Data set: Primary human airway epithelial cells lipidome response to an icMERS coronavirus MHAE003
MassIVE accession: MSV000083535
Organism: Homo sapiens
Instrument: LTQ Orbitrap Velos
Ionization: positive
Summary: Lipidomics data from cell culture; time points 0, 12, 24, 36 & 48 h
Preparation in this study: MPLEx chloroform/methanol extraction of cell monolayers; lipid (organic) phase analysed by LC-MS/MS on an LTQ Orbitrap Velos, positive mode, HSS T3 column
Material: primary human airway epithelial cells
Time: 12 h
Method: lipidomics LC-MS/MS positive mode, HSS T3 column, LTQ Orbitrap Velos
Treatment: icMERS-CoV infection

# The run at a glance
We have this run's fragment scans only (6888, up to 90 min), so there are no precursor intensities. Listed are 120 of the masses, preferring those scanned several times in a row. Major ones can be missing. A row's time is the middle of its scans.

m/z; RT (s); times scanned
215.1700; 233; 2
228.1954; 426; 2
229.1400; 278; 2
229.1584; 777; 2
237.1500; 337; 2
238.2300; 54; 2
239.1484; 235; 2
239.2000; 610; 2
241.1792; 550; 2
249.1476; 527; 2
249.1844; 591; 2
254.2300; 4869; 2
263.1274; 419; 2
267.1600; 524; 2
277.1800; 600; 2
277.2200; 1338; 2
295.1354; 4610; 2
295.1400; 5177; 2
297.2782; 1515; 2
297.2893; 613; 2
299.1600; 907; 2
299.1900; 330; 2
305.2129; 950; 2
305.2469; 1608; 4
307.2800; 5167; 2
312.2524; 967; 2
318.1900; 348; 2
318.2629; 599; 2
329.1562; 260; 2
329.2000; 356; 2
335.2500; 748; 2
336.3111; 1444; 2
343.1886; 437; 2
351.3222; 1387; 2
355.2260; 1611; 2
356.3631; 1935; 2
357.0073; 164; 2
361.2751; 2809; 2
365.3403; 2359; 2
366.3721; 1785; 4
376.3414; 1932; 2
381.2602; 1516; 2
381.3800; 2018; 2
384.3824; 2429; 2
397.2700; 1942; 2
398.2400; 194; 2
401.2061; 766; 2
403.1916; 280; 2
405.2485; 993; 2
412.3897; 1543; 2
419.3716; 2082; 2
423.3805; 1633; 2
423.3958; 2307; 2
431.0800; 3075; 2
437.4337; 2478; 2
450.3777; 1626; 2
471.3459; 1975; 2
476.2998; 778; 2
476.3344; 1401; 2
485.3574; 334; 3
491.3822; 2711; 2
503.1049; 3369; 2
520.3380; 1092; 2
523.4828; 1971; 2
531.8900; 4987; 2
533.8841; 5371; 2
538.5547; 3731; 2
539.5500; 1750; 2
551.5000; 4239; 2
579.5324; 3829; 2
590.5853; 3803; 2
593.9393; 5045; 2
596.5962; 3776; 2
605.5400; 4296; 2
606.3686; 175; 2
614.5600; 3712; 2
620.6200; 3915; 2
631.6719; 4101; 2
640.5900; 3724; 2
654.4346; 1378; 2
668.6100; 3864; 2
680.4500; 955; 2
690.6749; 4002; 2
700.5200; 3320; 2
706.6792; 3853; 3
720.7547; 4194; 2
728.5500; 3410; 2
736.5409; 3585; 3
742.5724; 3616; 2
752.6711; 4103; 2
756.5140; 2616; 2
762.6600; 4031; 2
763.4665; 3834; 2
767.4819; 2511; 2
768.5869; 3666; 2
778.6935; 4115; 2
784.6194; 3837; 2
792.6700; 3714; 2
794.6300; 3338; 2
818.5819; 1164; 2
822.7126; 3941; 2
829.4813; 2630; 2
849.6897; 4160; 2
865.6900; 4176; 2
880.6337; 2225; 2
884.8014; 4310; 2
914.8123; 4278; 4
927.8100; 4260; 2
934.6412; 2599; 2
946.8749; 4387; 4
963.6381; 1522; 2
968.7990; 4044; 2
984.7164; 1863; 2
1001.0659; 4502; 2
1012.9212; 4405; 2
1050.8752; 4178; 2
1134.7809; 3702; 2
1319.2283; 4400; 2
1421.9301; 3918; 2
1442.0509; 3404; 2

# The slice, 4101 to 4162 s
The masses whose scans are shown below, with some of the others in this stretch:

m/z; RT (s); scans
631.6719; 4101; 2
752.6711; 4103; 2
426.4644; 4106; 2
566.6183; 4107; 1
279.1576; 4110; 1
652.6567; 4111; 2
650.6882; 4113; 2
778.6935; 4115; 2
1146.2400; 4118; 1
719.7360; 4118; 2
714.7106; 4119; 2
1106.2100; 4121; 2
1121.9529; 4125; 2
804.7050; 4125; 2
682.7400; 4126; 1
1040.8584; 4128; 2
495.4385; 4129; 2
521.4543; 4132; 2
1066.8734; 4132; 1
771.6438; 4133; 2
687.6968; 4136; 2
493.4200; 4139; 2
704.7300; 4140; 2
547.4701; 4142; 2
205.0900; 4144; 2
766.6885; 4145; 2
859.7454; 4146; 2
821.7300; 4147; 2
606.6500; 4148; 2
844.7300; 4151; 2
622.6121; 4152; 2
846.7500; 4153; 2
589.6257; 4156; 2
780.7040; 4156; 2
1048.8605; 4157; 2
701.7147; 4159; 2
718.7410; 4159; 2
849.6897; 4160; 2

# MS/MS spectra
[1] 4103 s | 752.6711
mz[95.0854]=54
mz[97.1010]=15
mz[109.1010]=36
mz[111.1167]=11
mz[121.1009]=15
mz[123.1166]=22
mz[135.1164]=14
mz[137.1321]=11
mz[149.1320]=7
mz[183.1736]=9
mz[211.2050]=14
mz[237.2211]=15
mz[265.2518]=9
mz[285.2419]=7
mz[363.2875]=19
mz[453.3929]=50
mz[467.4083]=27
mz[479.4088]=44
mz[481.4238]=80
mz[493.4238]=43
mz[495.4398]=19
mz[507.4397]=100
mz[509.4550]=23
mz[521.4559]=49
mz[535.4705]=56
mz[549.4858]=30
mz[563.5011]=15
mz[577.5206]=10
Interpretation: Lipid: TG 43:1 (C46H86O6, [M+NH4]+).
Fragment ions:
  95.0854 C7H11+
  97.1010 C7H13+
  109.1010 C8H13+
  111.1167 C8H15+
  121.1009 C9H13+
  123.1166 C9H15+
  135.1164 C10H15+
  137.1321 C10H17+
  149.1320 C11H17+
  183.1736 C12H23O+
  211.2050 C14H27O+
  237.2211 C16H29O+
  265.2518 C18H33O+
  285.2419 C17H33O3+
  363.2875 C23H39O3+
  453.3929 C28H53O4+
  467.4083 C29H55O4+
  479.4088 C30H55O4+
  481.4238 C30H57O4+
  493.4238 C31H57O4+
  495.4398 C31H59O4+
  507.4397 C32H59O4+
  509.4550 C32H61O4+
  521.4559 C33H61O4+
  535.4705 C34H63O4+
  549.4858 C35H65O4+
  563.5011 C36H67O4+
  577.5206 C37H69O4+

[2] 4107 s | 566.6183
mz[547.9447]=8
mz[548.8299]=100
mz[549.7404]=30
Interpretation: Reads as inorganic or metal-containing ion. A better scan would help confirm this.

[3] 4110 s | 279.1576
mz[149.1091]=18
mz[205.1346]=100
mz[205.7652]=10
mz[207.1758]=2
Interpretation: Ion formula probably C16H23O4+. A better scan would help confirm this. Some main peaks are unassigned, so the spectrum may be mixed.

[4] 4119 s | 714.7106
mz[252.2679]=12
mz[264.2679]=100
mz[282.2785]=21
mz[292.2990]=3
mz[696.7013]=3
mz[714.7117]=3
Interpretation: Composition C48H92NO2+; not identified further. Likely class: Sphingolipids.
Fragment ions:
  252.2679 C17H34N+
  264.2679 C18H34N+
  282.2785 C18H36NO+
  714.7117 C48H92NO2+ (precursor)

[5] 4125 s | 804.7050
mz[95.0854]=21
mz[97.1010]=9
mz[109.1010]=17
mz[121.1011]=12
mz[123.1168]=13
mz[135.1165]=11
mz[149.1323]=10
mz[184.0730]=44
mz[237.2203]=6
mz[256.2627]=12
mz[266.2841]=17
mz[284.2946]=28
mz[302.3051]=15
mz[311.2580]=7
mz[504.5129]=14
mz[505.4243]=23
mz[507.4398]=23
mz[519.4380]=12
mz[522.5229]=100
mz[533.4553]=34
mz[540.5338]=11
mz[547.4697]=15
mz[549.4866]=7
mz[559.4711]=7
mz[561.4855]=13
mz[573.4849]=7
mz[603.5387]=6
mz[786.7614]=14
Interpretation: The ion is best explained as C50H94NO6+.
Fragment ions:
  95.0854 C7H11+
  97.1010 C7H13+
  109.1010 C8H13+
  121.1011 C9H13+
  123.1168 C9H15+
  135.1165 C10H15+
  149.1323 C11H17+
  237.2203 C16H29O+
  256.2627 C16H34NO+
  266.2841 C18H36N+
  284.2946 C18H38NO+
  302.3051 C18H40NO2+
  311.2580 C19H35O3+
  504.5129 C34H66NO+
  505.4243 C32H57O4+
  507.4398 C32H59O4+
  519.4380 C33H59O4+
  522.5229 C34H68NO2+
  533.4553 C34H61O4+
  540.5338 C34H70NO3+
  547.4697 C35H63O4+
  549.4866 C35H65O4+
  559.4711 C36H63O4+
  561.4855 C36H65O4+
  573.4849 C37H65O4+

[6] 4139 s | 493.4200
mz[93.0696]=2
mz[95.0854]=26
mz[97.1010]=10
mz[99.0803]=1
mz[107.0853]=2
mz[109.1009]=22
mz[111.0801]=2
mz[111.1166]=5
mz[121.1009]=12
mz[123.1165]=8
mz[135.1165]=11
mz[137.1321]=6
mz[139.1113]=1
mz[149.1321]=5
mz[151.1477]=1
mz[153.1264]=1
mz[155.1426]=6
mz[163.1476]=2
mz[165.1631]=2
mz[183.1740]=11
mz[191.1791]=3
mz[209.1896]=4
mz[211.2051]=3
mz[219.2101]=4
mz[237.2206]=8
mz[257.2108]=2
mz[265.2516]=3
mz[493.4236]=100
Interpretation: C31H57O4+; most likely C31H58O5 as [M+H-H2O]+. No structure assigned. A better scan would help confirm this.
Fragment ions:
  93.0696 C7H9+
  95.0854 C7H11+
  97.1010 C7H13+
  99.0803 C6H11O+
  107.0853 C8H11+
  109.1009 C8H13+
  111.0801 C7H11O+
  111.1166 C8H15+
  121.1009 C9H13+
  123.1165 C9H15+
  135.1165 C10H15+
  137.1321 C10H17+
  139.1113 C9H15O+
  149.1321 C11H17+
  151.1477 C11H19+
  153.1264 C10H17O+
  155.1426 C10H19O+
  163.1476 C12H19+
  165.1631 C12H21+
  183.1740 C12H23O+
  191.1791 C14H23+
  209.1896 C14H25O+
  211.2051 C14H27O+
  219.2101 C16H27+
  237.2206 C16H29O+
  257.2108 C15H29O3+
  265.2516 C18H33O+
  493.4236 C31H57O4+ (precursor)

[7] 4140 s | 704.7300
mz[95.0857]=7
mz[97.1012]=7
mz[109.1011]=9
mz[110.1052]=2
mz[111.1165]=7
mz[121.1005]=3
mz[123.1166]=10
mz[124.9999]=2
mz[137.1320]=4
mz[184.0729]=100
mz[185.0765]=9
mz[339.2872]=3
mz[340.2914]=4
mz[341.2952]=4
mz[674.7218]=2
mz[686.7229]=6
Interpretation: Small ions: 123.1166 C9H15+, 111.1165 C8H15+, 109.1011 C8H13+, 97.1012 C7H13+, 95.0857 C7H11+. No confident formula. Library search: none.

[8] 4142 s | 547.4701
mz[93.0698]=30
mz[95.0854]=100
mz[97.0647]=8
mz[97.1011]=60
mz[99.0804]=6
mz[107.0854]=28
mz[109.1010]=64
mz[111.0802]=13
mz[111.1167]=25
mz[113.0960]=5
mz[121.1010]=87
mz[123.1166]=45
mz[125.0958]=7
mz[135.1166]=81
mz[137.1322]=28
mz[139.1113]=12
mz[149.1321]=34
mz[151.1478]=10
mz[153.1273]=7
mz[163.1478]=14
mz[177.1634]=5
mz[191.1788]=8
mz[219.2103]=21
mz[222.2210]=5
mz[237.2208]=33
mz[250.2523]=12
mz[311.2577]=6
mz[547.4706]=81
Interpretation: Composition C35H63O4+; not identified further. Likely class: Glycerolipids.
Fragment ions:
  93.0698 C7H9+
  95.0854 C7H11+
  97.0647 C6H9O+
  97.1011 C7H13+
  99.0804 C6H11O+
  107.0854 C8H11+
  109.1010 C8H13+
  111.0802 C7H11O+
  111.1167 C8H15+
  113.0960 C7H13O+
  121.1010 C9H13+
  123.1166 C9H15+
  125.0958 C8H13O+
  135.1166 C10H15+
  137.1322 C10H17+
  139.1113 C9H15O+
  149.1321 C11H17+
  151.1478 C11H19+
  153.1273 C10H17O+
  163.1478 C12H19+
  177.1634 C13H21+
  191.1788 C14H23+
  219.2103 C16H27+
  237.2208 C16H29O+
  311.2577 C19H35O3+
  547.4706 C35H63O4+ (precursor)

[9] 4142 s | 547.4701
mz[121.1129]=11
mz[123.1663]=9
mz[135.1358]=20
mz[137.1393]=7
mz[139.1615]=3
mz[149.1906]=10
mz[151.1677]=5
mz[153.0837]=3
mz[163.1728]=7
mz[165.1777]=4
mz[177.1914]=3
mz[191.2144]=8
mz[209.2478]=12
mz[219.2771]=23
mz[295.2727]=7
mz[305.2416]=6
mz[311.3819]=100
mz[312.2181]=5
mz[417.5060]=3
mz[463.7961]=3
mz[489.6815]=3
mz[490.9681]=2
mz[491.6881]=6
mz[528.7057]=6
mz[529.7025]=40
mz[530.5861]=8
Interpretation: Composition C35H63O4+; not identified further. A better scan would help confirm this.

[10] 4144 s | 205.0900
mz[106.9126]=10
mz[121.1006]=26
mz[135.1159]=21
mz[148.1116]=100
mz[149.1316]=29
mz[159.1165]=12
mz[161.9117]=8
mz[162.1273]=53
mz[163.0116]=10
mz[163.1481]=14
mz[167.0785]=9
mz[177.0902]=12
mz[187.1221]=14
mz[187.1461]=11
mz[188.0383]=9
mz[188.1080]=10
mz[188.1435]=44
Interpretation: Small ions: 159.1165 C12H15+. No confident formula. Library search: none.

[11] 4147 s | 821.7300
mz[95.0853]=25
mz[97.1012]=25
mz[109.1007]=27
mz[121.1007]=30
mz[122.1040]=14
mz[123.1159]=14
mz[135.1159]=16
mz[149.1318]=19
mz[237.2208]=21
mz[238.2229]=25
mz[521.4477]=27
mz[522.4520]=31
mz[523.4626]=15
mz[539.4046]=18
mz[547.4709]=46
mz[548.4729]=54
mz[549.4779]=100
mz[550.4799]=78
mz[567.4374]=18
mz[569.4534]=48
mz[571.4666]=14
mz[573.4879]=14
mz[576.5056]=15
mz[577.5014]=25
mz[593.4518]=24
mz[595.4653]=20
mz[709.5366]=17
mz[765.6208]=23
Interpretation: Small ions: 149.1318 C11H17+, 135.1159 C10H15+, 123.1159 C9H15+, 121.1007 C9H13+, 109.1007 C8H13+, 97.1012 C7H13+, 95.0853 C7H11+. No confident formula. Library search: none. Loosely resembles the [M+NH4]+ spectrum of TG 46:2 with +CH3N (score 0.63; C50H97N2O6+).

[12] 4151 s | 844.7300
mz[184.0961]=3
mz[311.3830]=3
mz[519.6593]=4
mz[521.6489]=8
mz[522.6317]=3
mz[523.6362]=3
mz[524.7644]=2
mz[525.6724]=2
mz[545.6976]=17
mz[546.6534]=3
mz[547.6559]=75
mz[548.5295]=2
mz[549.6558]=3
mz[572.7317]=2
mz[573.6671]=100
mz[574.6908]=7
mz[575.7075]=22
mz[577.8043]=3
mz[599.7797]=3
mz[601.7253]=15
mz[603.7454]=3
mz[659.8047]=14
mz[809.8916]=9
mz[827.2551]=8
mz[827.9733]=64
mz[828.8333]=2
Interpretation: Composition C53H98NO6+; not identified further. A better scan would help confirm this.

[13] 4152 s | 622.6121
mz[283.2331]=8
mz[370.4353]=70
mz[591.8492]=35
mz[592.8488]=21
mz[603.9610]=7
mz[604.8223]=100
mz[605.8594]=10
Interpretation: Ion formula probably C40H80NO3+. A better scan would help confirm this.

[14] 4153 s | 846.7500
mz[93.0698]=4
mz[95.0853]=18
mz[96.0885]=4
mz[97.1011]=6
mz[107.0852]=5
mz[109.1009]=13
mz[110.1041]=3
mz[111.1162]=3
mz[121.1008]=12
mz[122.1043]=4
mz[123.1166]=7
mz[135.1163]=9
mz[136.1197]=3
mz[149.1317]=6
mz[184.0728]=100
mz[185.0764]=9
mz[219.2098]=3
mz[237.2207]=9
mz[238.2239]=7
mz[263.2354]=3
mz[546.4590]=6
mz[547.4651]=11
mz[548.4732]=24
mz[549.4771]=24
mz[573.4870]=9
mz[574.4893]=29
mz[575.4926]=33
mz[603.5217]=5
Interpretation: Small ions: 149.1317 C11H17+, 135.1163 C10H15+, 123.1166 C9H15+, 121.1008 C9H13+, 109.1009 C8H13+, 97.1011 C7H13+, 95.0853 C7H11+. No confident formula. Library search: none.

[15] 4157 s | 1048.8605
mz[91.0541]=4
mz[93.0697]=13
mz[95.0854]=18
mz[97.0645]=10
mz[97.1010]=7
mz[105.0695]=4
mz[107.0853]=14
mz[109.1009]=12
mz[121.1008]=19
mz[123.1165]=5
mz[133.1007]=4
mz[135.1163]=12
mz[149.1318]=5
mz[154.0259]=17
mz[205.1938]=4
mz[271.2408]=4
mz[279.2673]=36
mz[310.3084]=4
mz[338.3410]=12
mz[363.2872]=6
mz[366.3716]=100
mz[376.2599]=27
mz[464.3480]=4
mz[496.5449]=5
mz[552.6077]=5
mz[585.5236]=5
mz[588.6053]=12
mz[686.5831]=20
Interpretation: Ion formula probably C63H119NO8P+. Likely class: Glycerophospholipids.
Fragment ions:
  93.0697 C7H9+
  95.0854 C7H11+
  97.0645 C6H9O+
  97.1010 C7H13+
  105.0695 C8H9+
  107.0853 C8H11+
  109.1009 C8H13+
  121.1008 C9H13+
  123.1165 C9H15+
  135.1163 C10H15+
  149.1318 C11H17+
  154.0259 C3H9NO4P+
  205.1938 C15H25+
  279.2673 C19H35O+
  338.3410 C22H44NO+
  363.2872 C23H39O3+
  366.3716 C24H48NO+
  376.2599 C19H39NO4P+
  464.3480 C24H51NO5P+
  496.5449 C33H70NO+
  585.5236 C39H69O3+
  588.6053 C40H78NO+
  686.5831 C40H81NO5P+

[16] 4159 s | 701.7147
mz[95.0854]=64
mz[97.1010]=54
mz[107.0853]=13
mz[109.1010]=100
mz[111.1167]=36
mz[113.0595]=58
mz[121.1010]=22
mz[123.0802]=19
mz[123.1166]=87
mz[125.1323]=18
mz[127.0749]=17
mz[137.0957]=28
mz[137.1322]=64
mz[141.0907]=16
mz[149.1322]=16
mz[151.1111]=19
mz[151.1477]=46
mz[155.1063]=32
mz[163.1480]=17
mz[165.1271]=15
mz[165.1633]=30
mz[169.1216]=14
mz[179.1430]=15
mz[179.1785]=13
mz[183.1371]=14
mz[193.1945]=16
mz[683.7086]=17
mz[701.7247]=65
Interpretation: Candidate ion formulas, none certain: C48H93O2+, score 0.75. Under C48H93O2+: peaks explained: 683.7086 C48H91O+, 193.1945 C14H25+, 183.1371 C11H19O2+, 179.1785 C13H23+, 179.1430 C12H19O+, 169.1216 C10H17O2+, 165.1633 C12H21+, 165.1271 C11H17O+, 163.1480 C12H19+, 155.1063 C9H15O2+, 151.1477 C11H19+, 151.1111 C10H15O+, 149.1322 C11H17+, 141.0907 C8H13O2+, 137.1322 C10H17+, 137.0957 C9H13O+, 127.0749 C7H11O2+, 125.1323 C9H17+, 123.1166 C9H15+, 123.0802 C8H11O+, 121.1010 C9H13+, 113.0595 C6H9O2+, 111.1167 C8H15+, 109.1010 C8H13+, 107.0853 C8H11+, 97.1010 C7H13+, 95.0854 C7H11+. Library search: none.

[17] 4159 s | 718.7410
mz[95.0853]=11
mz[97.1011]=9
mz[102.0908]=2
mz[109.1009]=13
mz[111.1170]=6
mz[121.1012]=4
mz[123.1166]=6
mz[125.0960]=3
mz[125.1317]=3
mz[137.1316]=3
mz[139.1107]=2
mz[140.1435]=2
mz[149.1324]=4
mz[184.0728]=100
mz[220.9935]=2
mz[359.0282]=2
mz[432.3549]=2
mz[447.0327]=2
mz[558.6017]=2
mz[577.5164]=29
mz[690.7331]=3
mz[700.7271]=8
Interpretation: Small ions: 123.1166 C9H15+, 111.1170 C8H15+, 109.1009 C8H13+, 97.1011 C7H13+, 95.0853 C7H11+. No confident formula. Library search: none.

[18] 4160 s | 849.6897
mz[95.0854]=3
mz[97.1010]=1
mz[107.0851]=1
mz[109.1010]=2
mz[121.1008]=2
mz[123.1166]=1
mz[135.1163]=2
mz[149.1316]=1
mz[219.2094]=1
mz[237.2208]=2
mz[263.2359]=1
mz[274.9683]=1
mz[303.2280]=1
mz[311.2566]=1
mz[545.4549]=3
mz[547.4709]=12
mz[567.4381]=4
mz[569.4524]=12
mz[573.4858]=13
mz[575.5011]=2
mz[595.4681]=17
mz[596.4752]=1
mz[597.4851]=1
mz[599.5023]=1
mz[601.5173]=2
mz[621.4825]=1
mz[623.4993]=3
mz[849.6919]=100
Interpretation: Ion formula probably C53H94NaO6+.
Fragment ions:
  95.0854 C7H11+
  97.1010 C7H13+
  107.0851 C8H11+
  109.1010 C8H13+
  121.1008 C9H13+
  123.1166 C9H15+
  135.1163 C10H15+
  149.1316 C11H17+
  219.2094 C16H27+
  237.2208 C16H29O+
  263.2359 C18H31O+
  303.2280 C18H32NaO2+
  621.4825 C39H66NaO4+
  849.6919 C53H94NaO6+ (precursor)

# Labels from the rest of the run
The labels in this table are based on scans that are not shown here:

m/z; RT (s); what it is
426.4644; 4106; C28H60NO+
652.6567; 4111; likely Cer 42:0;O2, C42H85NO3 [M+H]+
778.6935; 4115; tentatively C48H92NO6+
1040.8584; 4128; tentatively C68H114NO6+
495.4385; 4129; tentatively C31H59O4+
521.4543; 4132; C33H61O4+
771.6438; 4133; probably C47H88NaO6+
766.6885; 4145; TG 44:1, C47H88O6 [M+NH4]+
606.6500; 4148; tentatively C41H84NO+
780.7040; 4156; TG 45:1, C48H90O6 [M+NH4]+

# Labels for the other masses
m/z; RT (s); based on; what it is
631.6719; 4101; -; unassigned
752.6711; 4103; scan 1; TG 43:1, C46H86O6 [M+NH4]+
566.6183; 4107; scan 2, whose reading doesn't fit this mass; unassigned
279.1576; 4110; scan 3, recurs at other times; tentatively C16H23O4+ (the spectrum may be mixed) (perhaps background, or a peak's tail)
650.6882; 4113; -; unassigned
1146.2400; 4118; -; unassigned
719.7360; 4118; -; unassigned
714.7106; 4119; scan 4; C48H92NO2+
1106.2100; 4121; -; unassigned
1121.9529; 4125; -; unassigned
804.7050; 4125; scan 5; C50H94NO6+
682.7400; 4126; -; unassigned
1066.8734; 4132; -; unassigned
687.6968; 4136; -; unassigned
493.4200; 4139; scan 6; probably C31H58O5 [M+H-H2O]+
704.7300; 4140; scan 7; unassigned
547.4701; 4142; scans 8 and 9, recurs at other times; C35H63O4+ (perhaps background, or a peak's tail)
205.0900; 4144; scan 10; unassigned
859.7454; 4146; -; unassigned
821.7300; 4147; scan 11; unassigned
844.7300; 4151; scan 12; probably C53H98NO6+
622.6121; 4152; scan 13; tentatively C40H80NO3+
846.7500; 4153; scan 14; unassigned
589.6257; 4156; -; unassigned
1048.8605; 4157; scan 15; tentatively C63H119NO8P+
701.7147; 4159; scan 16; unassigned
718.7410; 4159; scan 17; unassigned
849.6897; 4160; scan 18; tentatively C53H94NaO6+